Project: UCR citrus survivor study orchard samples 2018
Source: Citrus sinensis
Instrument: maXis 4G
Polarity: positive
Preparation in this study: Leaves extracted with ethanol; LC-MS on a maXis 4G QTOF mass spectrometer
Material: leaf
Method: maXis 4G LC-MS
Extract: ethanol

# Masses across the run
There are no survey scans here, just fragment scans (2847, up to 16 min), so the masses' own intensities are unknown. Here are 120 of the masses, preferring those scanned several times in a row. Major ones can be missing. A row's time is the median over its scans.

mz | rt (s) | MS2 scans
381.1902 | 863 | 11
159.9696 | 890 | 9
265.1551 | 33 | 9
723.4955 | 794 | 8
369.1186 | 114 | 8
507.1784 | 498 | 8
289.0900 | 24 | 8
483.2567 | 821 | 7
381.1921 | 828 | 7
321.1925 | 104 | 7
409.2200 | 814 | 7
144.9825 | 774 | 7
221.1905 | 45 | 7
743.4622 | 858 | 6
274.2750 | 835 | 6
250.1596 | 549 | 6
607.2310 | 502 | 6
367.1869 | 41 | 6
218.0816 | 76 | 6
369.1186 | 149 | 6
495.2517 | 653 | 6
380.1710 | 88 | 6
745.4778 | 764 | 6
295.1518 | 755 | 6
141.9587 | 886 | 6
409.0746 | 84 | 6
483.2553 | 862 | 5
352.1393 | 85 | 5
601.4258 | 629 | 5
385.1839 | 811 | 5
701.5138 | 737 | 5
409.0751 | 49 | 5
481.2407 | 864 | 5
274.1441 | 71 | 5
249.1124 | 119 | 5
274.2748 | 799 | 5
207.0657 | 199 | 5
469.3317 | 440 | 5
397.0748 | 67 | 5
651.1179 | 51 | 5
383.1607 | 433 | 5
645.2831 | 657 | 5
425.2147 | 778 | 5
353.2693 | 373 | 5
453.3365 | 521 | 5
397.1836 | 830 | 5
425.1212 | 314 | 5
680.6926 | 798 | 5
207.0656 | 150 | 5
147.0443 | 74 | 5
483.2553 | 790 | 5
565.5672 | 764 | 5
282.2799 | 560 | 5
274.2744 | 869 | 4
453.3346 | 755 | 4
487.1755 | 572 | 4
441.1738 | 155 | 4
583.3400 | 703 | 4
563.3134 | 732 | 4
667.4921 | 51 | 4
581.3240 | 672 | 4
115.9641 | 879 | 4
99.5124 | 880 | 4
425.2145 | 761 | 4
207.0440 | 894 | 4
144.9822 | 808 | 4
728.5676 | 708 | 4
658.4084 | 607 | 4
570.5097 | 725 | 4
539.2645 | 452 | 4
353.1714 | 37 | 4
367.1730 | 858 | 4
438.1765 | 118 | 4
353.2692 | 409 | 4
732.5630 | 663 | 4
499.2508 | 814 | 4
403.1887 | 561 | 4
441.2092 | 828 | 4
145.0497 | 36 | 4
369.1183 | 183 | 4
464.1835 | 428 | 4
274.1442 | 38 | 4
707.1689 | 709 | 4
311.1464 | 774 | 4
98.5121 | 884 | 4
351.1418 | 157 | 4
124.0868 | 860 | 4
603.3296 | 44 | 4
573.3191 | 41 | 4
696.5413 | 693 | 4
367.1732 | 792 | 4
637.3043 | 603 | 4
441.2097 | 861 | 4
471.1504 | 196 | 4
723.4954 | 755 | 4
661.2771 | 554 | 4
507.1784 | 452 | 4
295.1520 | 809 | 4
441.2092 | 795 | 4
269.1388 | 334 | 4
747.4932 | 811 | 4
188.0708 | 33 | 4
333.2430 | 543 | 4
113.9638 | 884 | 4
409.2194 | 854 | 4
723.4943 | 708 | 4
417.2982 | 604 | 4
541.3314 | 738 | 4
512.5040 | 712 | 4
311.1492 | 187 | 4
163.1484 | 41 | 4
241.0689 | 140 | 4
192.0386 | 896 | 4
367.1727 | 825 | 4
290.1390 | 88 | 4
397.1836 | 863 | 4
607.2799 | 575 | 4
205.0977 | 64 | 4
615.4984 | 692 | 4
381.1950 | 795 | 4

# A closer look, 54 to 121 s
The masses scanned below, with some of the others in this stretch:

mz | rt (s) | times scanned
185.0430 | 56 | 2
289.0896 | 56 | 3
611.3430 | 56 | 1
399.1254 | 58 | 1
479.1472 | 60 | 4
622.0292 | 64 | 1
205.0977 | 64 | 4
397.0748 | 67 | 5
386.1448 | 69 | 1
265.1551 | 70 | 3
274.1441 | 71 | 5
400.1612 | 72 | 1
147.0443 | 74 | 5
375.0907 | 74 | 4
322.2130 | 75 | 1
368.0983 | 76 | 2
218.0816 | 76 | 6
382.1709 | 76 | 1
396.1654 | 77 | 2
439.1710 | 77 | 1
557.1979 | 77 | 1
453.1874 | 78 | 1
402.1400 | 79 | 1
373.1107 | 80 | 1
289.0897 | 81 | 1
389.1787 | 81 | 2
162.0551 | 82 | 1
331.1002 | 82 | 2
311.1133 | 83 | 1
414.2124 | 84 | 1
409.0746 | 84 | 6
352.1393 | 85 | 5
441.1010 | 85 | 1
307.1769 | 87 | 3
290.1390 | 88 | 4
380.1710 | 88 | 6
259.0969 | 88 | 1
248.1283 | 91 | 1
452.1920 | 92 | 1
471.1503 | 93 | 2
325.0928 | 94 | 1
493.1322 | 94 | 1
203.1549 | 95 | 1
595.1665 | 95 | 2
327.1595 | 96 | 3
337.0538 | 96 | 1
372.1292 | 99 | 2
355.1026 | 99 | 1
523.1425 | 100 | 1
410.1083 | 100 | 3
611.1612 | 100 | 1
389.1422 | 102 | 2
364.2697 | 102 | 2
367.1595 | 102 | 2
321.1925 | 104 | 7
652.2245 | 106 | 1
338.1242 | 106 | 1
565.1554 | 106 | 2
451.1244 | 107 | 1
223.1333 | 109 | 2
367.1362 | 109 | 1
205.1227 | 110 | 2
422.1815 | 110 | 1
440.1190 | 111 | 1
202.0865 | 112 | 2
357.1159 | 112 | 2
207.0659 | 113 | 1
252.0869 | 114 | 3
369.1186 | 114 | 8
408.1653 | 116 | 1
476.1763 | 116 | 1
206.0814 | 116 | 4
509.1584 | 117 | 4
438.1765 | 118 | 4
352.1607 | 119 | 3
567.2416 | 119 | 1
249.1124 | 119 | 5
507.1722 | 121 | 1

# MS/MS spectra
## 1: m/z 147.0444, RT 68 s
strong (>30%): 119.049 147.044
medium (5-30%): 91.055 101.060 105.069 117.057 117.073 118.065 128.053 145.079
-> The ion is C9H7O2+.

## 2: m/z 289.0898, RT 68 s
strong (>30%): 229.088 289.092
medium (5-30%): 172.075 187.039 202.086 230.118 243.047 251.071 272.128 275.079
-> Losses from the precursor: C2H6O to 243.047.

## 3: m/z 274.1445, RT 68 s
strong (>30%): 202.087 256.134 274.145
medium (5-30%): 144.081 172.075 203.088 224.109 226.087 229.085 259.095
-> Likely formula C16H19NO3 ([M+H]+, ion C16H20NO3+).
Peak formulas, by exact mass: m/z 144.081 C10H10N+; m/z 172.075 C11H10NO+; m/z 202.087 C12H12NO2+; m/z 226.087 C14H12NO2+; m/z 256.134 C16H18NO2+; m/z 274.145 C16H20NO3+ precursor
Candidates, with the chance of each: COc1c(CC2OC2(C)C)c(=O)n(C)c2ccccc12 as [M+H]+ (14%); Edulinine, COc1c(CC(O)C(C)(C)O)c(=O)n(C)c2ccccc12 as [M+H-H2O]+ (11%); Orijanone, COc1c(CC(=O)C(C)C)c(=O)n(C)c2ccccc12 as [M+H]+ (11%); COc1c2c(nc3c(C)cccc13)OC(C(C)(C)O)C2 as [M+H]+ (in silico) (6%); something else (58%)

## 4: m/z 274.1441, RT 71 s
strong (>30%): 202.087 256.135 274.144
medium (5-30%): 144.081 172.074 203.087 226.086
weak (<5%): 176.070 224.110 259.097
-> The ion is C16H20NO3+. A better scan would help confirm this.
Peak formulas, by exact mass: m/z 144.081 C10H10N+; m/z 202.087 C12H12NO2+; m/z 226.086 C14H12NO2+; m/z 274.144 C16H20NO3+ precursor

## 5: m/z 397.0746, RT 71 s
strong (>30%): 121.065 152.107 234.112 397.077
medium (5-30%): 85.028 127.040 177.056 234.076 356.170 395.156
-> By mass alone: 152.107 C9H14NO+, 121.065 C8H9O+.

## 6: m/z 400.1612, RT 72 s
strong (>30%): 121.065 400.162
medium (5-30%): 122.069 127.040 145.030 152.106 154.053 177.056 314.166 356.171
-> Likely formula C18H25NO9 ([M+H]+, ion C18H26NO9+). Likely class: Organooxygen compounds.
Peak formulas, by exact mass: m/z 121.065 C8H9O+; m/z 127.040 C6H7O3+; m/z 152.106 C9H14NO+; m/z 177.056 C10H9O3+; m/z 356.171 C17H26NO7+; m/z 400.162 C18H26NO9+ precursor
Candidates for C18H25NO9 [M+H]+, with the chance of each: CNCCc1ccc(OC2OC(COC(=O)CC(=O)O)C(O)C(O)C2O)cc1 (in silico) (22%); something else (78%)

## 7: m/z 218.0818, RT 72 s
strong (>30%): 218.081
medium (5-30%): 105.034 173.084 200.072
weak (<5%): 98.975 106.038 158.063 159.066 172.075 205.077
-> Likely formula C12H11NO3 ([M+H]+, ion C12H12NO3+). A better scan would help confirm this.
Peak formulas, by exact mass: m/z 105.034 C7H5O+; m/z 172.075 C11H10NO+; m/z 173.084 C11H11NO+•; m/z 218.081 C12H12NO3+ precursor
Candidates for C12H11NO3 [M+H]+, with the chance of each: 2-(1-methyl-4-oxoquinolin-2-yl)acetic acid, Cn1c(CC(=O)O)cc(=O)c2ccccc21 (31%); 2-(1-methyl-2-oxoquinolin-4-yl)acetic acid, Cn1c(=O)cc(CC(=O)O)c2ccccc21 (4%); something else (65%)

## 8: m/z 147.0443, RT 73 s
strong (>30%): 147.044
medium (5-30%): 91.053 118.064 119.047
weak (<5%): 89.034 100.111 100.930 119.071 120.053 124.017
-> The ion is C9H7O2+. A better scan would help confirm this.

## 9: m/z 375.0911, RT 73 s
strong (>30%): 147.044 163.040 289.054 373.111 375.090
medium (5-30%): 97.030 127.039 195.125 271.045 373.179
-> The ion is C13H20NaO11+. A better scan would help confirm this.

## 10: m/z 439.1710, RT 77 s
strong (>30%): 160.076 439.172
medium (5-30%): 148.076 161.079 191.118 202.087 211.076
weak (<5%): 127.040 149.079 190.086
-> Likely formula C20H26N2O9 ([M+H]+, ion C20H27N2O9+).
Peak formulas, by exact mass: m/z 148.076 C9H10NO+; m/z 160.076 C10H10NO+; m/z 190.086 C11H12NO2+; m/z 191.118 C11H15N2O+; m/z 202.087 C12H12NO2+; m/z 211.076 C14H11O2+; m/z 439.172 C20H27N2O9+ precursor
Candidates for C20H26N2O9 [M+H]+, with the chance of each: CNCCc1c[nH]c2ccc(OC3OC(COC(=O)CC(=O)O)C(O)C(O)C3O)cc12 (in silico) (18%); something else (82%)

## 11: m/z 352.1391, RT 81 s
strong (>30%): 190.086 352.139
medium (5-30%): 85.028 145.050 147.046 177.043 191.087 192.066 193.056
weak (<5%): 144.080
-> Likely formula C17H21NO7 ([M+H]+, ion C17H22NO7+).
Peak formulas, by exact mass: m/z 85.028 C4H5O2+; m/z 144.080 C10H10N+; m/z 145.050 C6H9O4+; m/z 190.086 C11H12NO2+; m/z 192.066 C10H10NO3+; m/z 352.139 C17H22NO7+ precursor
Candidates for C17H21NO7 [M+H]+, with the chance of each: Cn1c(=O)cc(COC2OC(CO)C(O)C(O)C2O)c2ccccc21 (in silico) (15%); Cn1c(COC2OC(CO)C(O)C(O)C2O)cc(=O)c2ccccc21 (in silico) (5%); something else (80%)

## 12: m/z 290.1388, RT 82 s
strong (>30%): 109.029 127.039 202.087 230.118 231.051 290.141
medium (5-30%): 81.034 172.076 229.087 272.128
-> Likely formula C16H19NO4 ([M+H]+, ion C16H20NO4+).
Peak formulas, by exact mass: m/z 81.034 C5H5O+; m/z 109.029 C6H5O2+; m/z 127.039 C6H7O3+; m/z 172.076 C11H10NO+; m/z 202.087 C12H12NO2+; m/z 229.087 C14H13O3+; m/z 230.118 C14H16NO2+; m/z 272.128 C16H18NO3+; m/z 290.141 C16H20NO4+ precursor

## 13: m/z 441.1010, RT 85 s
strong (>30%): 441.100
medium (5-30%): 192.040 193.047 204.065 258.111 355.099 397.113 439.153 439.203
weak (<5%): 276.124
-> Best ion formula, uncertain: C17H22NaO12+.

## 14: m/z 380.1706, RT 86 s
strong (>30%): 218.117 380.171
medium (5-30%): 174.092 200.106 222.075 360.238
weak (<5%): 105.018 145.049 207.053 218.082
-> Likely formula C19H25NO7 ([M+H]+, ion C19H26NO7+).
Peak formulas, by exact mass: m/z 105.018 C3H5O4+; m/z 145.049 C6H9O4+; m/z 174.092 C11H12NO+; m/z 200.106 C13H14NO+; m/z 207.053 C10H9NO4+•; m/z 218.082 C12H12NO3+; m/z 218.117 C13H16NO2+; m/z 222.075 C11H12NO4+; m/z 380.171 C19H26NO7+ precursor

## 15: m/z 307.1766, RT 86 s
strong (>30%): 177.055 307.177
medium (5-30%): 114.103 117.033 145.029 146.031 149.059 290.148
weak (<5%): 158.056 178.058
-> [M+H]+ of C15H22N4O3, probably Feruloyl agmatine, COc1cc(C=CC(=O)NCCCCNC(=N)N)ccc1O.
Peak formulas, by exact mass: m/z 114.103 C5H12N3+ (*CCCCNC(=N)N); m/z 117.033 C8H5O+; m/z 145.029 C9H5O2+; m/z 149.059 C9H9O2+ (*C=Cc1ccc(O)c(OC)c1); m/z 158.056 C5H8N3O3+; m/z 177.055 C10H9O3+ feruloyl acylium; m/z 307.177 C15H23N4O3+ precursor
Candidates for C15H22N4O3 [M+H]+, with the chance of each: Feruloyl agmatine, COc1cc(C=CC(=O)NCCCCNC(=N)N)ccc1O (74%); something else (26%)

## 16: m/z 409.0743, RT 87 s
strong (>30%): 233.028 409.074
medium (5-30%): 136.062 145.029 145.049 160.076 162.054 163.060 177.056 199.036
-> [M+Na]+ of C16H18O11, probably O-Feruloylgalactaric acid, COc1cc(C=CC(=O)OC(C(=O)O)C(O)C(O)C(O)C(=O)O)ccc1O. Likely class: Organooxygen compounds.
Peak formulas, by exact mass: m/z 145.029 C9H5O2+; m/z 145.049 C6H9O4+; m/z 177.056 C10H9O3+ feruloyl acylium; m/z 199.036 C10H8NaO3+; m/z 233.028 C6H10NaO8+; m/z 409.074 C16H18NaO11+ precursor
Candidates for C16H18O11 [M+Na]+, with the chance of each: O-Feruloylgalactaric acid, COc1cc(C=CC(=O)OC(C(=O)O)C(O)C(O)C(O)C(=O)O)ccc1O (80%); something else (20%)

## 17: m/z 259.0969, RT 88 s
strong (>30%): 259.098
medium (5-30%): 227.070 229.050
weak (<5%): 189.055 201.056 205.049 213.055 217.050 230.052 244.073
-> Likely formula C15H14O4 ([M+H]+, ion C15H15O4+). Likely class: Coumarins and derivatives.
Peak formulas, by exact mass: m/z 189.055 C11H9O3+; m/z 201.056 C12H9O3+; m/z 205.049 C11H9O4+; m/z 213.055 C13H9O3+; m/z 217.050 C12H9O4+; m/z 227.070 C14H11O3+; m/z 229.050 C13H9O4+; m/z 244.073 C14H12O4+•; m/z 259.098 C15H15O4+ precursor
Candidates for C15H14O4 [M+H]+, with the chance of each: Xanthoxyletin, COc1c2c(cc3oc(=O)ccc13)OC(C)(C)C=C2 (24%); 5-Methoxyseselin, COc1cc2c(c3oc(=O)ccc13)C=CC(C)(C)O2 (7%); something else (69%)

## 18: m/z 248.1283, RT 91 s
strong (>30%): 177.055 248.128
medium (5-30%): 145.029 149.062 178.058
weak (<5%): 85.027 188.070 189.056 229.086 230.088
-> The ion is C14H18NO3+. A better scan would help confirm this.
Peak formulas, by exact mass: m/z 145.029 C9H5O2+; m/z 177.055 C10H9O3+; m/z 248.128 C14H18NO3+ precursor

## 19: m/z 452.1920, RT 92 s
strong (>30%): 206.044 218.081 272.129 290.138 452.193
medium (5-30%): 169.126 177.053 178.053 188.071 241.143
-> Best ion formula, uncertain: C22H30NO9+.
Peak formulas, by exact mass: m/z 188.071 C11H10NO2+; m/z 218.081 C12H12NO3+; m/z 241.143 C13H21O4+; m/z 272.129 C16H18NO3+; m/z 290.138 C16H20NO4+; m/z 452.193 C22H30NO9+ precursor

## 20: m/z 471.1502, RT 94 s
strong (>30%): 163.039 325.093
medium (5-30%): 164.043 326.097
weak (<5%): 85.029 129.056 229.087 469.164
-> Likely formula C21H26O12 ([M+H]+, ion C21H27O12+).
Peak formulas, by exact mass: m/z 85.029 C4H5O2+; m/z 129.056 C6H9O3+; m/z 163.039 C9H7O3+; m/z 229.087 C14H13O3+; m/z 325.093 C15H17O8+
Candidates for C21H26O12 [M+H]+, with the chance of each: CC1OC(OCC2OC(Oc3ccc4ccc(=O)oc4c3)C(O)C(O)C2O)C(O)C(O)C1O (43%); CC1OC(OC2C(Oc3ccc4ccc(=O)oc4c3)OC(CO)C(O)C2O)C(O)C(O)C1O (6%); something else (51%)

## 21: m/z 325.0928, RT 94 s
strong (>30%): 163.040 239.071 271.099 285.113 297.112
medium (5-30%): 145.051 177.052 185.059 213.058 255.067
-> Best ion formula, uncertain: C16H13N4O4+. A better scan would help confirm this.

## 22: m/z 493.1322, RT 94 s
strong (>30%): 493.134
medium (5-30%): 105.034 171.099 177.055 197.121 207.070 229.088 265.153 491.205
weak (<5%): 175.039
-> Comes out with scan 20, and the two masses fit one molecule, C21H26O12, as [M+H]+ there and [M+Na]+ here. The ion is then C21H26NaO12+.

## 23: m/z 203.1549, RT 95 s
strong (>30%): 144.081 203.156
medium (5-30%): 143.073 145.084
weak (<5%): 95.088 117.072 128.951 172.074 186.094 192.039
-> Losses from the precursor: C3H9N to 144.081. By mass alone: 144.081 C10H10N+. Candidate ion formulas, none certain: C13H19N2+, score 0.40.

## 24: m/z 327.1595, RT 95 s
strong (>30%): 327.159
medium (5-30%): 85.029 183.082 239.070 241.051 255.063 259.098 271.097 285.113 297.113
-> Likely formula C20H22O4 ([M+H]+, ion C20H23O4+).
Peak formulas, by exact mass: m/z 85.029 C4H5O2+; m/z 239.070 C15H11O3+; m/z 271.097 C16H15O4+; m/z 285.113 C17H17O4+; m/z 297.113 C18H17O4+; m/z 327.159 C20H23O4+ precursor
Candidates for C20H22O4 [M+H]+, with the chance of each: Dentatin, C=CC(C)(C)c1c2c(c(OC)c3ccc(=O)oc13)C=CC(C)(C)O2 (29%); C=CC(C)(C)c1c(OC)c2c(c3ccc(=O)oc13)OC(C)(C)C=C2 (17%); something else (54%)

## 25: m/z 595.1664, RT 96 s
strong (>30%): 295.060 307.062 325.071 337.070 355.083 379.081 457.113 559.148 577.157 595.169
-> [M+H]+, C27H30O15, O=c1cc(-c2ccc(O)cc2)oc2c(C3OC(CO)C(O)C(O)C3O)c(O)c(C3OC(CO)C(O)C(O)C3O)c(O)c12, Vicenin 2 [level 2] Could also be 5,7-dihydroxy-3-(4-hydroxyphenyl)-6,8-bis[3,4,5-trihydroxy-6-(hydroxymethyl)oxan-2-yl]chromen-4-one (O=c1c(-c2ccc(O)cc2)coc2c(C3OC(CO)C(O)C(O)C3O)c(O)c(C3OC(CO)C(O)C(O)C3O)c(O)c12).
Peak formulas, by exact mass: m/z 295.060 C17H11O5+; m/z 325.071 C18H13O6+; m/z 457.113 C23H21O10+; m/z 577.157 C27H29O14+; m/z 595.169 C27H31O15+ precursor

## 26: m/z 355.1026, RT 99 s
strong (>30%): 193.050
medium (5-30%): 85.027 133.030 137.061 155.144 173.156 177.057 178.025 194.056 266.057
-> Likely formula C16H18O9 ([M+H]+, ion C16H19O9+).
Peak formulas, by exact mass: m/z 193.050 C10H9O4+
Candidates for C16H18O9 [M+H]+, with the chance of each: Scopolin, COc1cc2ccc(=O)oc2cc1OC1OC(CO)C(O)C(O)C1O (10%); something else (90%)

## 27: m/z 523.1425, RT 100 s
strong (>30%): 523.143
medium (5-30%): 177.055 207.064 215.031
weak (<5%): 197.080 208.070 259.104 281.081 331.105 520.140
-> The ion is C22H28NaO13+. A better scan would help confirm this.

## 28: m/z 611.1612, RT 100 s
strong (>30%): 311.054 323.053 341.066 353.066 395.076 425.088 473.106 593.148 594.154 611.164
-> The ion is C27H31O16+.

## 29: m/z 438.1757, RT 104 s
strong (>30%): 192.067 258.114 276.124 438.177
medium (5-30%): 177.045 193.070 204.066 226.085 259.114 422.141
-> Likely formula C21H27NO9 ([M+H]+, ion C21H28NO9+).
Peak formulas, by exact mass: m/z 192.067 C10H10NO3+; m/z 204.066 C11H10NO3+; m/z 258.114 C15H16NO3+; m/z 276.124 C15H18NO4+; m/z 438.177 C21H28NO9+ precursor

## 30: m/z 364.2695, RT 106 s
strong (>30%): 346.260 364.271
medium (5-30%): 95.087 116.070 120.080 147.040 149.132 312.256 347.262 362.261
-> Best ion formula, uncertain: C18H38NO6+.

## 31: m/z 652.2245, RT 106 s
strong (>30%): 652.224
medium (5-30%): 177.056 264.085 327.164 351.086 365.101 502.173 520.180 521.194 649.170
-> Likely formula C30H37NO15 ([M+H]+, ion C30H38NO15+). A better scan would help confirm this.
Peak formulas, by exact mass: m/z 351.086 C20H15O6+; m/z 365.101 C21H17O6+; m/z 502.173 C25H28NO10+; m/z 520.180 C22H32O14+•; m/z 652.224 C30H38NO15+ precursor

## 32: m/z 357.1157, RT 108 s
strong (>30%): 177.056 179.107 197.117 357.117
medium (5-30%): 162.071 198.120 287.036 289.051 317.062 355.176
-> Likely formula C14H22O9 ([M+Na]+, ion C14H22NaO9+). A better scan would help confirm this.
Peak formulas, by exact mass: m/z 179.107 C11H15O2+; m/z 197.117 C11H17O3+; m/z 357.117 C14H22NaO9+ precursor

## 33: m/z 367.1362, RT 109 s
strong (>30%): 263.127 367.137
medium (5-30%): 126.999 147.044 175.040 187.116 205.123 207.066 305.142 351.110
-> Best ion formula, uncertain: C16H24NaO8+. A better scan would help confirm this.

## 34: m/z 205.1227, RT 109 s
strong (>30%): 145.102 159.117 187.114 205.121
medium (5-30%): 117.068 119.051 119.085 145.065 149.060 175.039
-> The ion is C13H17O2+. A better scan would help confirm this.
Peak formulas, by exact mass: m/z 119.085 C9H11+; m/z 145.065 C10H9O+; m/z 145.102 C11H13+; m/z 149.060 C9H9O2+; m/z 159.117 C12H15+; m/z 205.121 C13H17O2+ precursor

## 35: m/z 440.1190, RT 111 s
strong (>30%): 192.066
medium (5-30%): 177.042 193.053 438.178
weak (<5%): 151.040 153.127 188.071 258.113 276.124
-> Likely formula C19H21NO11 ([M+H]+, ion C19H22NO11+).
Peak formulas, by exact mass: m/z 177.042 C9H7NO3+•; m/z 192.066 C10H10NO3+; m/z 193.053 C13H7NO+•; m/z 258.113 C15H16NO3+; m/z 276.124 C15H18NO4+

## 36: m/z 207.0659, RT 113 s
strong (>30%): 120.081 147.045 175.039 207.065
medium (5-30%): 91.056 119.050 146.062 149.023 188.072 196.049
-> Losses from the precursor: CH4O to 175.039, C2H4O2 to 147.045.

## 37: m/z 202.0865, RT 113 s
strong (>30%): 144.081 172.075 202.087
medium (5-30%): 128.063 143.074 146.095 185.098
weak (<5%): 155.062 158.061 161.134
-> Best ion formula, uncertain: C12H12NO2+. A better scan would help confirm this.
Peak formulas, by exact mass: m/z 128.063 C10H8+•; m/z 144.081 C10H10N+; m/z 158.061 C10H8NO+; m/z 172.075 C11H10NO+; m/z 202.087 C12H12NO2+ precursor

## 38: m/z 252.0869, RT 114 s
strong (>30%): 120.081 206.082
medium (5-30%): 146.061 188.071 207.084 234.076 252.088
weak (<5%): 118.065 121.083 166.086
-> [M+H]+ of C12H13NO5, probably n-carboxyacetyl-d-phenylalanine, O=C(O)CC(=O)NC(Cc1ccccc1)C(=O)O.
Peak formulas, by exact mass: m/z 120.081 C8H10N+ phenylalanine immonium; m/z 146.061 C9H8NO+; m/z 188.071 C11H10NO2+; m/z 206.082 C11H12NO3+; m/z 234.076 C12H12NO4+; m/z 252.088 C12H14NO5+ precursor
Candidates for C12H13NO5 [M+H]+, with the chance of each: n-carboxyacetyl-d-phenylalanine, O=C(O)CC(=O)NC(Cc1ccccc1)C(=O)O (74%); something else (26%)

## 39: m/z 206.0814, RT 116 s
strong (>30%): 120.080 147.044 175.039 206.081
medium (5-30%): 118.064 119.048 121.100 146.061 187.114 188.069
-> The ion is C11H12NO3+. A better scan would help confirm this.
Peak formulas, by exact mass: m/z 118.064 C8H8N+; m/z 120.080 C8H10N+; m/z 147.044 C9H7O2+; m/z 175.039 C10H7O3+; m/z 206.081 C11H12NO3+ precursor

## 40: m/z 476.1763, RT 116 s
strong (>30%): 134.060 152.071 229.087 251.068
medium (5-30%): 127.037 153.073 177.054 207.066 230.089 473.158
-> [M+H]+ of C20H29NO12; a weak lead is NC(=O)C(OC1OC(COC2OC(CO)C(O)C(O)C2O)C(O)C(O)C1O)c1ccccc1 or something close to it. A better scan would help confirm this.
Peak formulas, by exact mass: m/z 134.060 C8H8NO+; m/z 152.071 C8H10NO2+; m/z 177.054 C10H9O3+; m/z 207.066 C11H11O4+
Candidates for C20H29NO12 [M+H]+, with the chance of each: NC(=O)C(OC1OC(COC2OC(CO)C(O)C(O)C2O)C(O)C(O)C1O)c1ccccc1 (28%); something else (72%)

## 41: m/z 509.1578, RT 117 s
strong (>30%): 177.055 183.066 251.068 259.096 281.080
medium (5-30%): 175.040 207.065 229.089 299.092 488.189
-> Unknown.

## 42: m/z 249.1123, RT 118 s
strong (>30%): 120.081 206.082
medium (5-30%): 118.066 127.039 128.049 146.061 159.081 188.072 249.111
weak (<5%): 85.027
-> By mass alone: 128.049 C9H6N+, 127.039 C6H7O3+, 120.081 C8H10N+, 118.066 C8H8N+. Commonly read as 120.081 (phenylalanine immonium), though other structures fit.

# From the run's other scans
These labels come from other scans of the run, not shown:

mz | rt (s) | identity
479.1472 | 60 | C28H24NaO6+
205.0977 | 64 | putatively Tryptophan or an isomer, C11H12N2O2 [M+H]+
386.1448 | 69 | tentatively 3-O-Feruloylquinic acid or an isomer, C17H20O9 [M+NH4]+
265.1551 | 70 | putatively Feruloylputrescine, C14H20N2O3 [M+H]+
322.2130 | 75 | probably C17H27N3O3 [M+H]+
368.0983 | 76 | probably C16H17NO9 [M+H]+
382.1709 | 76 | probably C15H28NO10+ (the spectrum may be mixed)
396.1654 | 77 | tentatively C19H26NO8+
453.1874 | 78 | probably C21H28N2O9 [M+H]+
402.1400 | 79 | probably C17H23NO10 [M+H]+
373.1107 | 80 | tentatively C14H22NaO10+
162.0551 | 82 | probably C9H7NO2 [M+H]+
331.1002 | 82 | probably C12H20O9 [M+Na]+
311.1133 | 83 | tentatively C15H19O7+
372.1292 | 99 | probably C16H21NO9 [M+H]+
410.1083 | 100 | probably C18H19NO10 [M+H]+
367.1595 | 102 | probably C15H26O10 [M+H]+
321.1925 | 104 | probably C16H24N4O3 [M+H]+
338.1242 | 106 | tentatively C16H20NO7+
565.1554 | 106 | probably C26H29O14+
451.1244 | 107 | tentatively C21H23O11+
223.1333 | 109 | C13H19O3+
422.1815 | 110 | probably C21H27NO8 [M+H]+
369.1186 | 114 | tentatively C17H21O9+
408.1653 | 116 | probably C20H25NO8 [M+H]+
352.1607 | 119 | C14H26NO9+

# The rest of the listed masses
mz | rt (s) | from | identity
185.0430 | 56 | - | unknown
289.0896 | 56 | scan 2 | unknown
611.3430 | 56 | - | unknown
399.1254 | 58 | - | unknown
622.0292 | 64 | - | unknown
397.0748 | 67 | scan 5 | unknown
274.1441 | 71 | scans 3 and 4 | probably C16H19NO3 [M+H]+
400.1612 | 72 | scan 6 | probably C18H25NO9 [M+H]+
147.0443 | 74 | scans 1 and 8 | probably C9H7O2+
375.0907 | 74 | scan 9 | probably C13H20NaO11+
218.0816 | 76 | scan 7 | probably C12H11NO3 [M+H]+
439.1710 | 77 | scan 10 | probably C20H26N2O9 [M+H]+
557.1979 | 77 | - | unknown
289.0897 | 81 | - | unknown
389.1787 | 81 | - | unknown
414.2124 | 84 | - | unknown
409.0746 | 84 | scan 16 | likely O-Feruloylgalactaric acid, C16H18O11 [M+Na]+
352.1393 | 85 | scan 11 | probably C17H21NO7 [M+H]+
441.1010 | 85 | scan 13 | tentatively C17H22NaO12+
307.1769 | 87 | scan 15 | likely Feruloyl agmatine, C15H22N4O3 [M+H]+
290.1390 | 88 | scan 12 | probably C16H19NO4 [M+H]+
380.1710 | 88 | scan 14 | probably C19H25NO7 [M+H]+
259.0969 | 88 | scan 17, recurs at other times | probably C15H14O4 [M+H]+ (perhaps background, or a peak's tail)
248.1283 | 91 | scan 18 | probably C14H18NO3+
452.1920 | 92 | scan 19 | tentatively C22H30NO9+
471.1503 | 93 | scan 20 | probably C21H26O12 [M+H]+
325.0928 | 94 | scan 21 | tentatively C16H13N4O4+
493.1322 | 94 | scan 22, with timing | probably [M+Na]+ of the molecule that gives 471.1503 (C21H26O12)
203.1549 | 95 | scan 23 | unknown
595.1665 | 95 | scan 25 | putatively Vicenin 2 or an isomer, C27H30O15 [M+H]+
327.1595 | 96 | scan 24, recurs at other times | probably C20H22O4 [M+H]+ (perhaps background, or a peak's tail)
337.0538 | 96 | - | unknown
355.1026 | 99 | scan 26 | probably C16H18O9 [M+H]+
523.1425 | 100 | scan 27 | probably C22H28NaO13+
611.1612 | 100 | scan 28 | probably C27H31O16+
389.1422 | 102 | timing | probably [M+Na]+ of the molecule that gives 367.1595 (C15H26O10)
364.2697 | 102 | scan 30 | tentatively C18H38NO6+
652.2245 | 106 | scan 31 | probably C30H37NO15 [M+H]+
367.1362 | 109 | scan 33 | tentatively C16H24NaO8+
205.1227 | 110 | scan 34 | probably C13H17O2+
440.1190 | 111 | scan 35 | probably C19H21NO11 [M+H]+
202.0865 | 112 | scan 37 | tentatively C12H12NO2+
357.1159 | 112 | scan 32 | probably C14H22O9 [M+Na]+
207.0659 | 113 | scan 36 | unknown
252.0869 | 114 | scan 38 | likely n-carboxyacetyl-d-phenylalanine, C12H13NO5 [M+H]+
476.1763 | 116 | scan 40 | tentatively NC(=O)C(OC1OC(COC2OC(CO)C(O)C(O)C2O)C(O)C(O)C1O)c1ccccc1 or an isomer, C20H29NO12 [M+H]+
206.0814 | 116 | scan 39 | probably C11H12NO3+
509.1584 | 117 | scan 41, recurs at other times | unknown (perhaps background, or a peak's tail)
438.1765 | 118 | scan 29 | probably C21H27NO9 [M+H]+
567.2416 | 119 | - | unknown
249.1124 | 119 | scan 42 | unknown
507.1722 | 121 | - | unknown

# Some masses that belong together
- At 93 s, 2 masses probably come from one molecule, C21H26O12: 471.1503 [M+H]+ and 493.1322 [M+Na]+.
- At 102 s, 2 masses probably come from one molecule, C15H26O10: 367.1595 [M+H]+ and 389.1422 [M+Na]+.